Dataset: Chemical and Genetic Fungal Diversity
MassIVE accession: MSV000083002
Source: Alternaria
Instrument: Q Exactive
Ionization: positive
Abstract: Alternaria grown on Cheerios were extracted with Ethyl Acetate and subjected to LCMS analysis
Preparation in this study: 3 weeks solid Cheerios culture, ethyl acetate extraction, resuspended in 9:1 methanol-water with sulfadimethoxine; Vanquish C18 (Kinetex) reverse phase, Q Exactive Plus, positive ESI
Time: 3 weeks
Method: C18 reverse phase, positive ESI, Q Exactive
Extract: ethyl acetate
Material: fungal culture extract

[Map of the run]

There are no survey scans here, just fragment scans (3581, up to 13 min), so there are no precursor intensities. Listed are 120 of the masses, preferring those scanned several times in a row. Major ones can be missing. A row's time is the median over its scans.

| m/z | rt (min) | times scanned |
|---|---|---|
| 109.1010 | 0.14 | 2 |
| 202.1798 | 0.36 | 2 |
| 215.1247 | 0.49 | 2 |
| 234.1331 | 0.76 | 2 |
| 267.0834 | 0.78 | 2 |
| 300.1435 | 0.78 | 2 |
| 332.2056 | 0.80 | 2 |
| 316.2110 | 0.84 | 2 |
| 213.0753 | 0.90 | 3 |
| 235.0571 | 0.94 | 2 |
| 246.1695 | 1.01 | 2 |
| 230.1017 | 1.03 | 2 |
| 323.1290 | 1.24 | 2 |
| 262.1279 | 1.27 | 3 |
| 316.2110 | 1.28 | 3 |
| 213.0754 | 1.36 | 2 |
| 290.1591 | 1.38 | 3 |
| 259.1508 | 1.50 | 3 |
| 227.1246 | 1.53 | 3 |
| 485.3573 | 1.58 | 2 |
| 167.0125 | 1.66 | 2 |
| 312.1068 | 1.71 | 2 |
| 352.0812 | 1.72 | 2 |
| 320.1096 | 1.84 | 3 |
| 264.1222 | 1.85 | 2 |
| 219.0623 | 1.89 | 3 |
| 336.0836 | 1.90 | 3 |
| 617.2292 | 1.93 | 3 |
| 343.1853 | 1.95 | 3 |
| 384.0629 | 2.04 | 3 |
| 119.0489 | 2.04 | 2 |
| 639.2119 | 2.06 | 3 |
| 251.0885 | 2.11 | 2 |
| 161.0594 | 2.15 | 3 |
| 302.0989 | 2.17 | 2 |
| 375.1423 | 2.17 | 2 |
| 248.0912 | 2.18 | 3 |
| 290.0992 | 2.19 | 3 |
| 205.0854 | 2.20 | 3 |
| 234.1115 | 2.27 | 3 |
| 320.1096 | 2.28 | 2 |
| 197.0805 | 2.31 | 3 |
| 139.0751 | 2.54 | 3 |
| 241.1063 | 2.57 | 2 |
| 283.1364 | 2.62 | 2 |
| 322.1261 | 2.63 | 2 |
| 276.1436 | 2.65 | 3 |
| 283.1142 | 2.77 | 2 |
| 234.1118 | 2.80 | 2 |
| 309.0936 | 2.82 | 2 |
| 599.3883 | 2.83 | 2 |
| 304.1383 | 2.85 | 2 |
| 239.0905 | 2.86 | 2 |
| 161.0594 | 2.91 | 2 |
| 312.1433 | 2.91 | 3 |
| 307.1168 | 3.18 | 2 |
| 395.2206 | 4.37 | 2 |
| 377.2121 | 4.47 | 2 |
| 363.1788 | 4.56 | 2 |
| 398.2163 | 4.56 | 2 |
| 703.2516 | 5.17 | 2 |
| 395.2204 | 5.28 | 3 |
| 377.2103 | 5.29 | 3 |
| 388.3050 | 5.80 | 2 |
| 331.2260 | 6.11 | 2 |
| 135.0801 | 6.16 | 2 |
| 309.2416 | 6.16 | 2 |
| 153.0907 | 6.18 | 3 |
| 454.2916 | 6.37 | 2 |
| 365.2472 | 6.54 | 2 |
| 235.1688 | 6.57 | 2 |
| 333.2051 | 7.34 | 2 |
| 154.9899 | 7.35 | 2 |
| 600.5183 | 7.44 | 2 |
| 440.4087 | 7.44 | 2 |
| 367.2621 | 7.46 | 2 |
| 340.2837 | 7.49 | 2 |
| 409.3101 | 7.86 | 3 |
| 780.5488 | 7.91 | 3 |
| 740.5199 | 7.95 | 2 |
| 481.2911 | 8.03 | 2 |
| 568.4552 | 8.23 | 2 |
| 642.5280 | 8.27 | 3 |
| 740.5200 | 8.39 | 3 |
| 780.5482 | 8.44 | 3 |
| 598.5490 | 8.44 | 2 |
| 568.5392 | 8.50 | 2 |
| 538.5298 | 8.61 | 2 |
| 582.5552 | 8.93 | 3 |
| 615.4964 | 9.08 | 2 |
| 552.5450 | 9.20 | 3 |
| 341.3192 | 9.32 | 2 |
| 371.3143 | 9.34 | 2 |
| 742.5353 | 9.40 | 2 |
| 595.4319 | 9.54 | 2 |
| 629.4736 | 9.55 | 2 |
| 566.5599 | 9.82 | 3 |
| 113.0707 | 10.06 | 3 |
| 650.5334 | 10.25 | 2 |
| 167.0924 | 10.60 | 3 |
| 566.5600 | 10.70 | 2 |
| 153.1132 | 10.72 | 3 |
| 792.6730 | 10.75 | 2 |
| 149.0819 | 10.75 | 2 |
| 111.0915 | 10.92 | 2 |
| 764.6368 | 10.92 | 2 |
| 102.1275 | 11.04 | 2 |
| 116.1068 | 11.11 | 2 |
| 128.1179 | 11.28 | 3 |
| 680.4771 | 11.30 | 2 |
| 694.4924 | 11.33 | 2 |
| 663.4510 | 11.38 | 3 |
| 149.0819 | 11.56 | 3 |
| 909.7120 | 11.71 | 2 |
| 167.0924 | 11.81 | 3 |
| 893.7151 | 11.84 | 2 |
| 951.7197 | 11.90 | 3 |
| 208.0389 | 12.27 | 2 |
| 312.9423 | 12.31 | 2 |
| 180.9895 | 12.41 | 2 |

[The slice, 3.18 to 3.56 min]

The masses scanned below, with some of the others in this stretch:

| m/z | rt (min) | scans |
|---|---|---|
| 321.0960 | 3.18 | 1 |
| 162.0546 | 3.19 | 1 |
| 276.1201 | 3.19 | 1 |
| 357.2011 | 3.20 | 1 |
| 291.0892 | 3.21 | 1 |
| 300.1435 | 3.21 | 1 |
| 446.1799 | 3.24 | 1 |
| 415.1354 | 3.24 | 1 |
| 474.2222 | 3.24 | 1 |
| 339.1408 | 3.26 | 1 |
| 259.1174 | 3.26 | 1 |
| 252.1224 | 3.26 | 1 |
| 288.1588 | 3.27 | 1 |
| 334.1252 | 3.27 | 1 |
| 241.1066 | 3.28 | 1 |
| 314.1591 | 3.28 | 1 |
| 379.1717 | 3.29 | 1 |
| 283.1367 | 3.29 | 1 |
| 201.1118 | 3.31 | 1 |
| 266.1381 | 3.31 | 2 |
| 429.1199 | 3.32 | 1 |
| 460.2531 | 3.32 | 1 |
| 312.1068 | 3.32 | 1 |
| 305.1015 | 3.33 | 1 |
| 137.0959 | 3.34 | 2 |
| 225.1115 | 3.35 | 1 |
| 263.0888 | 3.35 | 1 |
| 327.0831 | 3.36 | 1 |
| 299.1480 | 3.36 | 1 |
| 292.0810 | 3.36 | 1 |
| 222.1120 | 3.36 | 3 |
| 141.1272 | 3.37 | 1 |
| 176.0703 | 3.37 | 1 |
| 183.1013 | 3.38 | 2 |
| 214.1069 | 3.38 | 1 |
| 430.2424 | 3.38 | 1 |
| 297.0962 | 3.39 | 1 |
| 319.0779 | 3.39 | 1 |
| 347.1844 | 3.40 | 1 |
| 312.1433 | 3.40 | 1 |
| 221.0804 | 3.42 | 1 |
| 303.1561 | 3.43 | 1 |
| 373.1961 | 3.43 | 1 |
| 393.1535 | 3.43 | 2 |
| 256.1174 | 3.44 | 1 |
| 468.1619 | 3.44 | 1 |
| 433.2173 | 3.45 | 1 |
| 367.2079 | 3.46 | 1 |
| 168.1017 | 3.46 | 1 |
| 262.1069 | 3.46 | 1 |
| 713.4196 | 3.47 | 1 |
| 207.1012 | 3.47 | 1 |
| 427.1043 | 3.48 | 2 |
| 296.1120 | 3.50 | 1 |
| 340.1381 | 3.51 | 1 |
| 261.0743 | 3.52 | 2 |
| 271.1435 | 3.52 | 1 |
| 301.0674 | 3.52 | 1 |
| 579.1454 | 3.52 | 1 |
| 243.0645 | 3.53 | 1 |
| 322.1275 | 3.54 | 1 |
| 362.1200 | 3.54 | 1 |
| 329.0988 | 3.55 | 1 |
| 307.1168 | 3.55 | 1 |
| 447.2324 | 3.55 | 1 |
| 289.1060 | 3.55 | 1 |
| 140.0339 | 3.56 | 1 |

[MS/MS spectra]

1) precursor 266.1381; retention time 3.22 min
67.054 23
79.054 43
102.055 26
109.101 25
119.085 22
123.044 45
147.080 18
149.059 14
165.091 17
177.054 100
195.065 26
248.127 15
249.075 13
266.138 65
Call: Ion formula C14H20NO4+; adduct and structure open. Confidence 0.98.
Peak assignments: 67.054 = C5H7+; 79.054 = C6H7+; 102.055 = C4H8NO2+; 109.101 = C8H13+; 119.085 = C9H11+; 123.044 = C7H7O2+; 147.080 = C10H11O+; 149.059 = C9H9O2+; 165.091 = C10H13O2+; 177.054 = C10H9O3+; 195.065 = C10H11O4+; 248.127 = C14H18NO3+; 266.138 = C14H20NO4+ (precursor)

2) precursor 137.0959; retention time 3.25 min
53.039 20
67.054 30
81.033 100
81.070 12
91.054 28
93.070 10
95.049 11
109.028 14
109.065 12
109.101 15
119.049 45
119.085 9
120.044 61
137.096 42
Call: Ion formula C9H13O+; adduct and structure open. Confidence 1.00.
Peak assignments: 53.039 = C4H5+; 67.054 = C5H7+; 81.033 = C5H5O+; 81.070 = C6H9+; 91.054 = C7H7+; 93.070 = C7H9+; 95.049 = C6H7O+; 109.065 = C7H9O+; 109.101 = C8H13+; 119.085 = C9H11+; 137.096 = C9H13O+ (precursor)

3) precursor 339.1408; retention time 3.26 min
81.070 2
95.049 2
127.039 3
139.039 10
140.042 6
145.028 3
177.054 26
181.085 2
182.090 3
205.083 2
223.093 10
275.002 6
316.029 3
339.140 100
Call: Best ion formula, uncertain: C15H24NaO7+. Confidence 0.61.
Peak assignments: 81.070 = C6H9+; 95.049 = C6H7O+; 127.039 = C6H7O3+; 139.039 = C7H7O3+; 145.028 = C9H5O2+; 177.054 = C10H9O3+; 181.085 = C10H13O3+; 205.083 = C10H14NaO3+; 223.093 = C10H16NaO4+; 339.140 = C15H24NaO7+ (precursor)

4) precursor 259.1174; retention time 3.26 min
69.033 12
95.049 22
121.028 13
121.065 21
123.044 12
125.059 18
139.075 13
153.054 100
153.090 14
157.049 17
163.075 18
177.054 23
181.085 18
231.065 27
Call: Likely formula C12H18O6 ([M+H]+, ion C12H19O6+). Confidence 0.91.
Possible structures for C12H18O6 [M+H]+ (probability): COC(=O)C1=COC(C)C2C1C(O)C(O)C2(C)O (0.08); COC(=O)C1=COC(O)C2C(C)OC(OC)CC12 (in silico) (0.06); Murranolide A, COC(CC1(OC)C=CC(=O)O1)C1OC1C(C)O (0.04); other (0.82)
Peak assignments: 69.033 = C4H5O+; 95.049 = C6H7O+; 121.028 = C7H5O2+; 121.065 = C8H9O+; 123.044 = C7H7O2+; 125.059 = C7H9O2+; 139.075 = C8H11O2+; 153.054 = C8H9O3+; 153.090 = C9H13O2+; 157.049 = C7H9O4+; 163.075 = C10H11O2+; 177.054 = C10H9O3+; 181.085 = C10H13O3+

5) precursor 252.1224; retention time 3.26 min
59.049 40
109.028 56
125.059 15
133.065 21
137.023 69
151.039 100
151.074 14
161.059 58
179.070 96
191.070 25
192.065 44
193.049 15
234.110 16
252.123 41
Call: Ion formula C13H18NO4+; adduct and structure open. Confidence 0.99.
Peak assignments: 59.049 = C3H7O+; 109.028 = C6H5O2+; 125.059 = C7H9O2+; 133.065 = C9H9O+; 137.023 = C7H5O3+; 151.039 = C8H7O3+; 151.074 = C9H11O2+; 161.059 = C10H9O2+; 179.070 = C10H11O3+; 191.070 = C11H11O3+; 192.065 = C10H10NO3+; 193.049 = C10H9O4+; 252.123 = C13H18NO4+ (precursor)

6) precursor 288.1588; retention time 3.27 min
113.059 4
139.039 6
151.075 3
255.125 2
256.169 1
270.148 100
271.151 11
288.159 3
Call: Likely formula C17H21NO3 ([M+H]+, ion C17H22NO3+). Confidence 0.93.
Peak assignments: 139.039 = C7H7O3+; 270.148 = C17H20NO2+; 288.159 = C17H22NO3+ (precursor)

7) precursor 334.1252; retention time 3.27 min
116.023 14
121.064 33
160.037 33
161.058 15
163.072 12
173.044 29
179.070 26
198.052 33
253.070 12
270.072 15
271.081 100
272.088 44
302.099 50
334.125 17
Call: Best ion formula, uncertain: C15H21NNaO6+. Confidence 0.50.
Peak assignments: 116.023 = C6H5NaO+•; 121.064 = C8H9O+; 160.037 = C7H7NNaO2+; 163.072 = C8H12NaO2+; 173.044 = C7H9O5+; 179.070 = C10H11O3+; 198.052 = C10H9NNaO2+; 253.070 = C12H13O6+; 272.088 = C13H15NNaO4+; 302.099 = C14H17NNaO5+; 334.125 = C15H21NNaO6+ (precursor)

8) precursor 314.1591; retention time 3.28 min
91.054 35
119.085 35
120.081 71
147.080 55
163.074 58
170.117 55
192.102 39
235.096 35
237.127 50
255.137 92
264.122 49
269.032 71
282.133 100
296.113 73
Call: Best ion formula, uncertain: C15H24NO6+. Confidence 0.83.
Peak assignments: 91.054 = C7H7+; 119.085 = C9H11+; 147.080 = C10H11O+; 163.074 = C10H11O2+; 170.117 = C9H16NO2+; 192.102 = C11H14NO2+; 235.096 = C13H15O4+; 264.122 = C14H18NO4+; 282.133 = C14H20NO5+

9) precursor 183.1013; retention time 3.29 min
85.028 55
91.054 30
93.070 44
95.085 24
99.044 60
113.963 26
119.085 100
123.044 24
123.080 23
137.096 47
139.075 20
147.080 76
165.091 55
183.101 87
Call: Ion formula C10H15O3+; adduct and structure open. Confidence 1.00.
Peak assignments: 85.028 = C4H5O2+; 91.054 = C7H7+; 93.070 = C7H9+; 95.085 = C7H11+; 99.044 = C5H7O2+; 119.085 = C9H11+; 123.044 = C7H7O2+; 123.080 = C8H11O+; 137.096 = C9H13O+; 139.075 = C8H11O2+; 147.080 = C10H11O+; 165.091 = C10H13O2+; 183.101 = C10H15O3+ (precursor)

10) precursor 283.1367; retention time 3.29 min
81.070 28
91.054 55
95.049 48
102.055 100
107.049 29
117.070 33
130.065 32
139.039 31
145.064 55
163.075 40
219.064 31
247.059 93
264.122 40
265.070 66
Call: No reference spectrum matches. Formula: undetermined. Fragments with one fitting formula: 139.039 C7H7O3+, 117.070 C9H9+, 107.049 C7H7O+, 102.055 C4H8NO2+, 95.049 C6H7O+, 91.054 C7H7+, 81.070 C6H9+.

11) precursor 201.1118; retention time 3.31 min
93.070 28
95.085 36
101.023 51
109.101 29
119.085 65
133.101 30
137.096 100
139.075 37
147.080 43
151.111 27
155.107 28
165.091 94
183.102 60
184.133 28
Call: Ion formula C10H17O4+; adduct and structure open. Confidence 0.99.
Peak assignments: 93.070 = C7H9+; 95.085 = C7H11+; 101.023 = C4H5O3+; 109.101 = C8H13+; 119.085 = C9H11+; 137.096 = C9H13O+; 139.075 = C8H11O2+; 147.080 = C10H11O+; 155.107 = C9H15O2+; 165.091 = C10H13O2+; 183.102 = C10H15O3+

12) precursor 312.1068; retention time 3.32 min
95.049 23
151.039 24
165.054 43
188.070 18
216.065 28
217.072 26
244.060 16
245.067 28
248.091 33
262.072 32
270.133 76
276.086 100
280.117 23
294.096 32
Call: Likely formula C14H17NO7 ([M+H]+, ion C14H18NO7+). Confidence 0.92.
Peak assignments: 95.049 = C6H7O+; 151.039 = C8H7O3+; 165.054 = C9H9O3+; 188.070 = C11H10NO2+; 216.065 = C12H10NO3+; 217.072 = C12H11NO3+•; 244.060 = C13H10NO4+; 245.067 = C13H11NO4+•; 248.091 = C13H14NO4+; 276.086 = C14H14NO5+; 294.096 = C14H16NO6+

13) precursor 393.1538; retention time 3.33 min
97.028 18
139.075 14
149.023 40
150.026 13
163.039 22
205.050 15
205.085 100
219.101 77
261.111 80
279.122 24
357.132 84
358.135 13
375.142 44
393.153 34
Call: Best ion formula, uncertain: C20H25O8+. Confidence 0.85.
Peak assignments: 97.028 = C5H5O2+; 139.075 = C8H11O2+; 149.023 = C8H5O3+; 163.039 = C9H7O3+; 205.050 = C11H9O4+; 205.085 = C12H13O3+; 219.101 = C13H15O3+; 261.111 = C15H17O4+; 279.122 = C15H19O5+; 357.132 = C20H21O6+; 375.142 = C20H23O7+; 393.153 = C20H25O8+ (precursor)

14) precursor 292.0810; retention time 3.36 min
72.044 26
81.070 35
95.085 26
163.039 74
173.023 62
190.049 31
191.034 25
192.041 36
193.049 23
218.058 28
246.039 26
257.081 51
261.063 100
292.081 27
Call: Likely formula C14H13NO6 ([M+H]+, ion C14H14NO6+). Confidence 0.91.
Peak assignments: 72.044 = C3H6NO+; 81.070 = C6H9+; 163.039 = C9H7O3+; 190.049 = C10H8NO3+; 191.034 = C10H7O4+; 192.041 = C10H8O4+•; 193.049 = C10H9O4+; 246.039 = C12H8NO5+; 261.063 = C13H11NO5+•; 292.081 = C14H14NO6+ (precursor)

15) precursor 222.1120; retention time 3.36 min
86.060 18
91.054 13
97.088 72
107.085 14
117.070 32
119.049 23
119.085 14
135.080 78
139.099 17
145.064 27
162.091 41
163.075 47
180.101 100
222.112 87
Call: Ion formula C12H16NO3+; adduct and structure open. Confidence 1.00.
Peak assignments: 86.060 = C4H8NO+; 91.054 = C7H7+; 107.085 = C8H11+; 117.070 = C9H9+; 119.049 = C8H7O+; 119.085 = C9H11+; 135.080 = C9H11O+; 145.064 = C10H9O+; 162.091 = C10H12NO+; 163.075 = C10H11O2+; 180.101 = C10H14NO2+; 222.112 = C12H16NO3+ (precursor)

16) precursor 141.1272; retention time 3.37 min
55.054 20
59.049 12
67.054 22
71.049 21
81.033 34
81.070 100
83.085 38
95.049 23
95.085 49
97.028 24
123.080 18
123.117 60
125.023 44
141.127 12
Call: Likely formula C9H16O ([M+H]+, ion C9H17O+). Confidence 0.92.
Peak assignments: 55.054 = C4H7+; 59.049 = C3H7O+; 67.054 = C5H7+; 71.049 = C4H7O+; 81.070 = C6H9+; 83.085 = C6H11+; 95.085 = C7H11+; 123.117 = C9H15+; 141.127 = C9H17O+ (precursor)

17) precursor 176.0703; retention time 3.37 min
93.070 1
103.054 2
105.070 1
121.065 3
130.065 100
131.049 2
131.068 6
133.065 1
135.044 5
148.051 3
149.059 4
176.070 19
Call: Ion formula C10H10NO2+; adduct and structure open. Confidence 1.00. Class: Indoles and derivatives.
Peak assignments: 130.065 = C9H8N+; 135.044 = C8H7O2+; 176.070 = C10H10NO2+ (precursor)

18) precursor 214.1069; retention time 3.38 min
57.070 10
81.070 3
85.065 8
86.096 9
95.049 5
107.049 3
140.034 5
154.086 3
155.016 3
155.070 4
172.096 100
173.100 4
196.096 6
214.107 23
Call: Ion formula C10H16NO4+; adduct and structure open. Confidence 1.00.
Peak assignments: 57.070 = C4H9+; 85.065 = C5H9O+; 86.096 = C5H12N+; 95.049 = C6H7O+; 140.034 = C6H6NO3+; 172.096 = C8H14NO3+; 196.096 = C10H14NO3+; 214.107 = C10H16NO4+ (precursor)

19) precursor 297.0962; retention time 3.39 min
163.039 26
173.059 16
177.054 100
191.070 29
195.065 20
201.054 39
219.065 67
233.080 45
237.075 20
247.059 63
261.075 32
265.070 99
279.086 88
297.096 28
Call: Ion formula C14H17O7+; adduct and structure open. Confidence 1.00.
Peak assignments: 163.039 = C9H7O3+; 173.059 = C11H9O2+; 177.054 = C10H9O3+; 191.070 = C11H11O3+; 195.065 = C10H11O4+; 201.054 = C12H9O3+; 219.065 = C12H11O4+; 233.080 = C13H13O4+; 237.075 = C12H13O5+; 247.059 = C13H11O5+; 261.075 = C14H13O5+; 265.070 = C13H13O6+; 279.086 = C14H15O6+; 297.096 = C14H17O7+ (precursor)

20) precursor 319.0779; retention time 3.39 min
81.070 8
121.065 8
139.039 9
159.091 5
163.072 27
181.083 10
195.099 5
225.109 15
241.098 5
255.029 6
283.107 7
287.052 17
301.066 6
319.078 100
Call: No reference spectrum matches. Formula: undetermined. Mass differences fit H2O to 301.066, CH4O to 287.052. Fragments with one fitting formula: 139.039 C7H7O3+, 121.065 C8H9O+, 81.070 C6H9+.

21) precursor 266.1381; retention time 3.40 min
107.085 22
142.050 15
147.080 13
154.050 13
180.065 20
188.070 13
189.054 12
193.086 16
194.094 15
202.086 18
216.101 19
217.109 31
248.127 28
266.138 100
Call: Ion formula C14H20NO4+; adduct and structure open. Confidence 1.00.
Peak assignments: 107.085 = C8H11+; 142.050 = C6H8NO3+; 147.080 = C10H11O+; 154.050 = C7H8NO3+; 180.065 = C9H10NO3+; 188.070 = C11H10NO2+; 189.054 = C11H9O3+; 193.086 = C11H13O3+; 194.094 = C11H14O3+•; 202.086 = C12H12NO2+; 216.101 = C13H14NO2+; 217.109 = C13H15NO2+•; 248.127 = C14H18NO3+; 266.138 = C14H20NO4+ (precursor)

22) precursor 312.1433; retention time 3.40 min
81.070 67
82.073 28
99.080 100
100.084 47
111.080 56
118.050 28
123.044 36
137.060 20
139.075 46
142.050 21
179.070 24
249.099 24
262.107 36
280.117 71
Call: Likely formula C15H21NO6 ([M+H]+, ion C15H22NO6+). Confidence 0.86.
Peak assignments: 81.070 = C6H9+; 99.080 = C6H11O+; 111.080 = C7H11O+; 118.050 = C4H8NO3+; 123.044 = C7H7O2+; 137.060 = C8H9O2+; 139.075 = C8H11O2+; 142.050 = C6H8NO3+; 179.070 = C10H11O3+; 249.099 = C13H15NO4+•; 262.107 = C14H16NO4+; 280.117 = C14H18NO5+

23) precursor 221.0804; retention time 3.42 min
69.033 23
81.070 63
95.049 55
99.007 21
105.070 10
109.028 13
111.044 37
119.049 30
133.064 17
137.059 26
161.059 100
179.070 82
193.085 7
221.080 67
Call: Ion formula C12H13O4+; adduct and structure open. Confidence 0.99.
Peak assignments: 69.033 = C4H5O+; 81.070 = C6H9+; 95.049 = C6H7O+; 99.007 = C4H3O3+; 105.070 = C8H9+; 109.028 = C6H5O2+; 111.044 = C6H7O2+; 119.049 = C8H7O+; 133.064 = C9H9O+; 137.059 = C8H9O2+; 161.059 = C10H9O2+; 179.070 = C10H11O3+; 193.085 = C11H13O3+; 221.080 = C12H13O4+ (precursor)

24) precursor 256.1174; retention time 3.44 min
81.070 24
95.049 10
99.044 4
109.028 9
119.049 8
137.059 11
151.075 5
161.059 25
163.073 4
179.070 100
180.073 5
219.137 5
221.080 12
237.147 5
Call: Likely formula C12H14O5 ([M+NH4]+, ion C12H18NO5+). Confidence 0.98.
Peak assignments: 81.070 = C6H9+; 95.049 = C6H7O+; 99.044 = C5H7O2+; 109.028 = C6H5O2+; 119.049 = C8H7O+; 137.059 = C8H9O2+; 151.075 = C9H11O2+; 161.059 = C10H9O2+; 179.070 = C10H11O3+; 221.080 = C12H13O4+

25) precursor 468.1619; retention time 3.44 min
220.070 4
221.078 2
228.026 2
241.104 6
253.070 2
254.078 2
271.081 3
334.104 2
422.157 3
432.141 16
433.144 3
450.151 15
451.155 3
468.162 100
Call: Best ion formula, uncertain: C23H27NNaO8+. Confidence 0.81.
Peak assignments: 220.070 = C10H13NaO4+•; 221.078 = C10H14NaO4+; 228.026 = C10H7NNaO4+; 241.104 = C10H18NaO5+; 253.070 = C12H13O6+; 254.078 = C13H13NNaO3+; 271.081 = C12H15O7+; 334.104 = C18H17NNaO4+; 422.157 = C22H25NNaO6+; 450.151 = C23H25NNaO7+; 468.162 = C23H27NNaO8+ (precursor)

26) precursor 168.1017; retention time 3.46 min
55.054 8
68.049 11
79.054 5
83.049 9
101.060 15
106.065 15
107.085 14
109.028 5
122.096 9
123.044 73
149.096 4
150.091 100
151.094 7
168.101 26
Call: Likely formula C9H13NO2 ([M+H]+, ion C9H14NO2+). Confidence 0.99.
Possible structures for C9H13NO2 [M+H]+ (probability): 5-pyrrol-1-ylpentanoic acid, O=C(O)CCCCn1cccc1 (0.26); 3-methyl-4-(1H-pyrrol-2-yl)butanoic acid, CC(CC(=O)O)Cc1ccc[nH]1 (0.04); other (0.70)
Peak assignments: 55.054 = C4H7+; 68.049 = C4H6N+; 79.054 = C6H7+; 83.049 = C5H7O+; 101.060 = C5H9O2+; 106.065 = C7H8N+; 107.085 = C8H11+; 109.028 = C6H5O2+; 122.096 = C8H12N+; 123.044 = C7H7O2+; 150.091 = C9H12NO+; 168.101 = C9H14NO2+ (precursor)

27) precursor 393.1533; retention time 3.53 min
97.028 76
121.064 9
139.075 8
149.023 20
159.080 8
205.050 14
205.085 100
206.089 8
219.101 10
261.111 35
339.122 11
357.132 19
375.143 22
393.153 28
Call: Likely formula C20H24O8 ([M+H]+, ion C20H25O8+). Confidence 0.95.
Peak assignments: 97.028 = C5H5O2+; 121.064 = C8H9O+; 139.075 = C8H11O2+; 149.023 = C8H5O3+; 159.080 = C11H11O+; 205.085 = C12H13O3+; 219.101 = C13H15O3+; 261.111 = C15H17O4+; 339.122 = C20H19O5+; 357.132 = C20H21O6+; 375.143 = C20H23O7+; 393.153 = C20H25O8+ (precursor)

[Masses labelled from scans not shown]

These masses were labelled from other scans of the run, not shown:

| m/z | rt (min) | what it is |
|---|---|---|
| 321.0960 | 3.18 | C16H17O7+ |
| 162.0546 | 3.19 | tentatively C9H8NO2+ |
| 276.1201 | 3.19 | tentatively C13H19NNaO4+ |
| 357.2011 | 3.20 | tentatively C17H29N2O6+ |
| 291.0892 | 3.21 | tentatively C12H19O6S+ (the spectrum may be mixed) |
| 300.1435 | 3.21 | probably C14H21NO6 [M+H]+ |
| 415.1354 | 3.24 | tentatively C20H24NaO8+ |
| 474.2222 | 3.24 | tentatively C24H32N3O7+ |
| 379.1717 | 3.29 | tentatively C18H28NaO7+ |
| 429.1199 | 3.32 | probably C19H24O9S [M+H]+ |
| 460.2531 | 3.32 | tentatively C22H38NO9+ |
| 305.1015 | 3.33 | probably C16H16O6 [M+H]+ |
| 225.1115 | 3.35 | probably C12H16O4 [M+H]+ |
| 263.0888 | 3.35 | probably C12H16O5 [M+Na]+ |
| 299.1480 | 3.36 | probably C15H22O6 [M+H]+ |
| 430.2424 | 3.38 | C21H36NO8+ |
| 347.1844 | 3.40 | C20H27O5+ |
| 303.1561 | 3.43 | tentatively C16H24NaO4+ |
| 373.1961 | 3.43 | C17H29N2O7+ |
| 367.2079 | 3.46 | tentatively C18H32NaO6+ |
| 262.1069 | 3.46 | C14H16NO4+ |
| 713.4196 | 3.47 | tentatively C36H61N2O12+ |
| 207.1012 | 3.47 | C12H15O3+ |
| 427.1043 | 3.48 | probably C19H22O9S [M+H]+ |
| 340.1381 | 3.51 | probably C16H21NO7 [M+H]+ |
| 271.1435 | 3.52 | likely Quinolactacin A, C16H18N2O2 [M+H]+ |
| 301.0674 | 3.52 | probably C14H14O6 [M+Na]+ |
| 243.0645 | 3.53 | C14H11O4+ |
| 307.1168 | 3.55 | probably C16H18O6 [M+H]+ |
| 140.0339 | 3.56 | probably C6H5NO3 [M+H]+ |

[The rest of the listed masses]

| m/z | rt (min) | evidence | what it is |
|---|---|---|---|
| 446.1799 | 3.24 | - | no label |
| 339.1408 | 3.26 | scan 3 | tentatively C15H24NaO7+ |
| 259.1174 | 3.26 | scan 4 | probably C12H18O6 [M+H]+ |
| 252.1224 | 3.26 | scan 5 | C13H18NO4+ |
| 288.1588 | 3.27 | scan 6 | probably C17H21NO3 [M+H]+ |
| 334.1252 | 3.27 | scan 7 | tentatively C15H21NNaO6+ |
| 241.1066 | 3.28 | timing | probably [M+H-H2O]+ of the molecule that gives 259.1174 (C12H18O6) |
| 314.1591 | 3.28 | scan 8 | tentatively C15H24NO6+ |
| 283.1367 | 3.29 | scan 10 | no label |
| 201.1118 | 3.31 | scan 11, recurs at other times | C10H17O4+ (perhaps background, or a peak's tail) |
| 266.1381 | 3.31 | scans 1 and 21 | C14H20NO4+ |
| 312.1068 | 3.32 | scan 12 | probably C14H17NO7 [M+H]+ |
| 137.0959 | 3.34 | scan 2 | C9H13O+ |
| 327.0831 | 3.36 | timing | probably [M+Na]+ of the molecule that gives 305.1015 (C16H16O6) |
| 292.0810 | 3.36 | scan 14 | probably C14H13NO6 [M+H]+ |
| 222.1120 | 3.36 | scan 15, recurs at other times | C12H16NO3+ (perhaps background, or a peak's tail) |
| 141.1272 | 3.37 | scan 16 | probably C9H16O [M+H]+ |
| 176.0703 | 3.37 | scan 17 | C10H10NO2+ |
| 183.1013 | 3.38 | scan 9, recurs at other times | C10H15O3+ (perhaps background, or a peak's tail) |
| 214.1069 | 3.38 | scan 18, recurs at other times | C10H16NO4+ (perhaps background, or a peak's tail) |
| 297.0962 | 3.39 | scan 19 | C14H17O7+ |
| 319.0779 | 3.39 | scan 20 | no label |
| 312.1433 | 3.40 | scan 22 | probably C15H21NO6 [M+H]+ |
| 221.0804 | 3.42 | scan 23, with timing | probably [M+H-H2O]+ of the molecule that gives 256.1174 (C12H14O5) |
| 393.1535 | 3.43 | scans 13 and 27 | probably C20H24O8 [M+H]+ |
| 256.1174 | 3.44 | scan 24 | probably C12H14O5 [M+NH4]+ |
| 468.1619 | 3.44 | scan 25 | tentatively C23H27NNaO8+ |
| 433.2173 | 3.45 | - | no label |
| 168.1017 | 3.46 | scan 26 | probably C9H13NO2 [M+H]+ |
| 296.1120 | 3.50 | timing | probably [M+NH4]+ of the molecule that gives 301.0674 (C14H14O6) |
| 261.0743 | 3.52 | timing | probably [M+H-H2O]+ of the molecule that gives 301.0674 (C14H14O6) |
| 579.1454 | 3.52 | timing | probably [2M+Na]+ of the molecule that gives 301.0674 (C14H14O6) |
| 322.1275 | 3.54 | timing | probably [M+H-H2O]+ of the molecule that gives 340.1381 (C16H21NO7) |
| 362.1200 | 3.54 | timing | probably [M+Na]+ of the molecule that gives 340.1381 (C16H21NO7) |
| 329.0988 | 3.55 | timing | probably [M+Na]+ of the molecule that gives 307.1168 (C16H18O6) |
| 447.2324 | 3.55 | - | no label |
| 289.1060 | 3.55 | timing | probably [M+H-H2O]+ of the molecule that gives 307.1168 (C16H18O6) |

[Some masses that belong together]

- At 3.26 min, 2 masses probably come from one molecule, C12H18O6: 259.1174 [M+H]+ and 241.1066 [M+H-H2O]+.
- At 3.33 min, 2 masses probably come from one molecule, C16H16O6: 305.1015 [M+H]+ and 327.0831 [M+Na]+.
- At 3.44 min, 2 masses probably come from one molecule, C12H14O5: 256.1174 [M+NH4]+ and 221.0804 [M+H-H2O]+.
- At 3.51 min, 3 masses probably come from one molecule, C16H21NO7: 340.1381 [M+H]+, 362.1200 [M+Na]+ and 322.1275 [M+H-H2O]+.
- At 3.52 min, 4 masses probably come from one molecule, C14H14O6: 301.0674 [M+Na]+, 296.1120 [M+NH4]+, 261.0743 [M+H-H2O]+ and 579.1454 [2M+Na]+.
- At 3.55 min, 3 masses probably come from one molecule, C16H18O6: 307.1168 [M+H]+, 329.0988 [M+Na]+ and 289.1060 [M+H-H2O]+.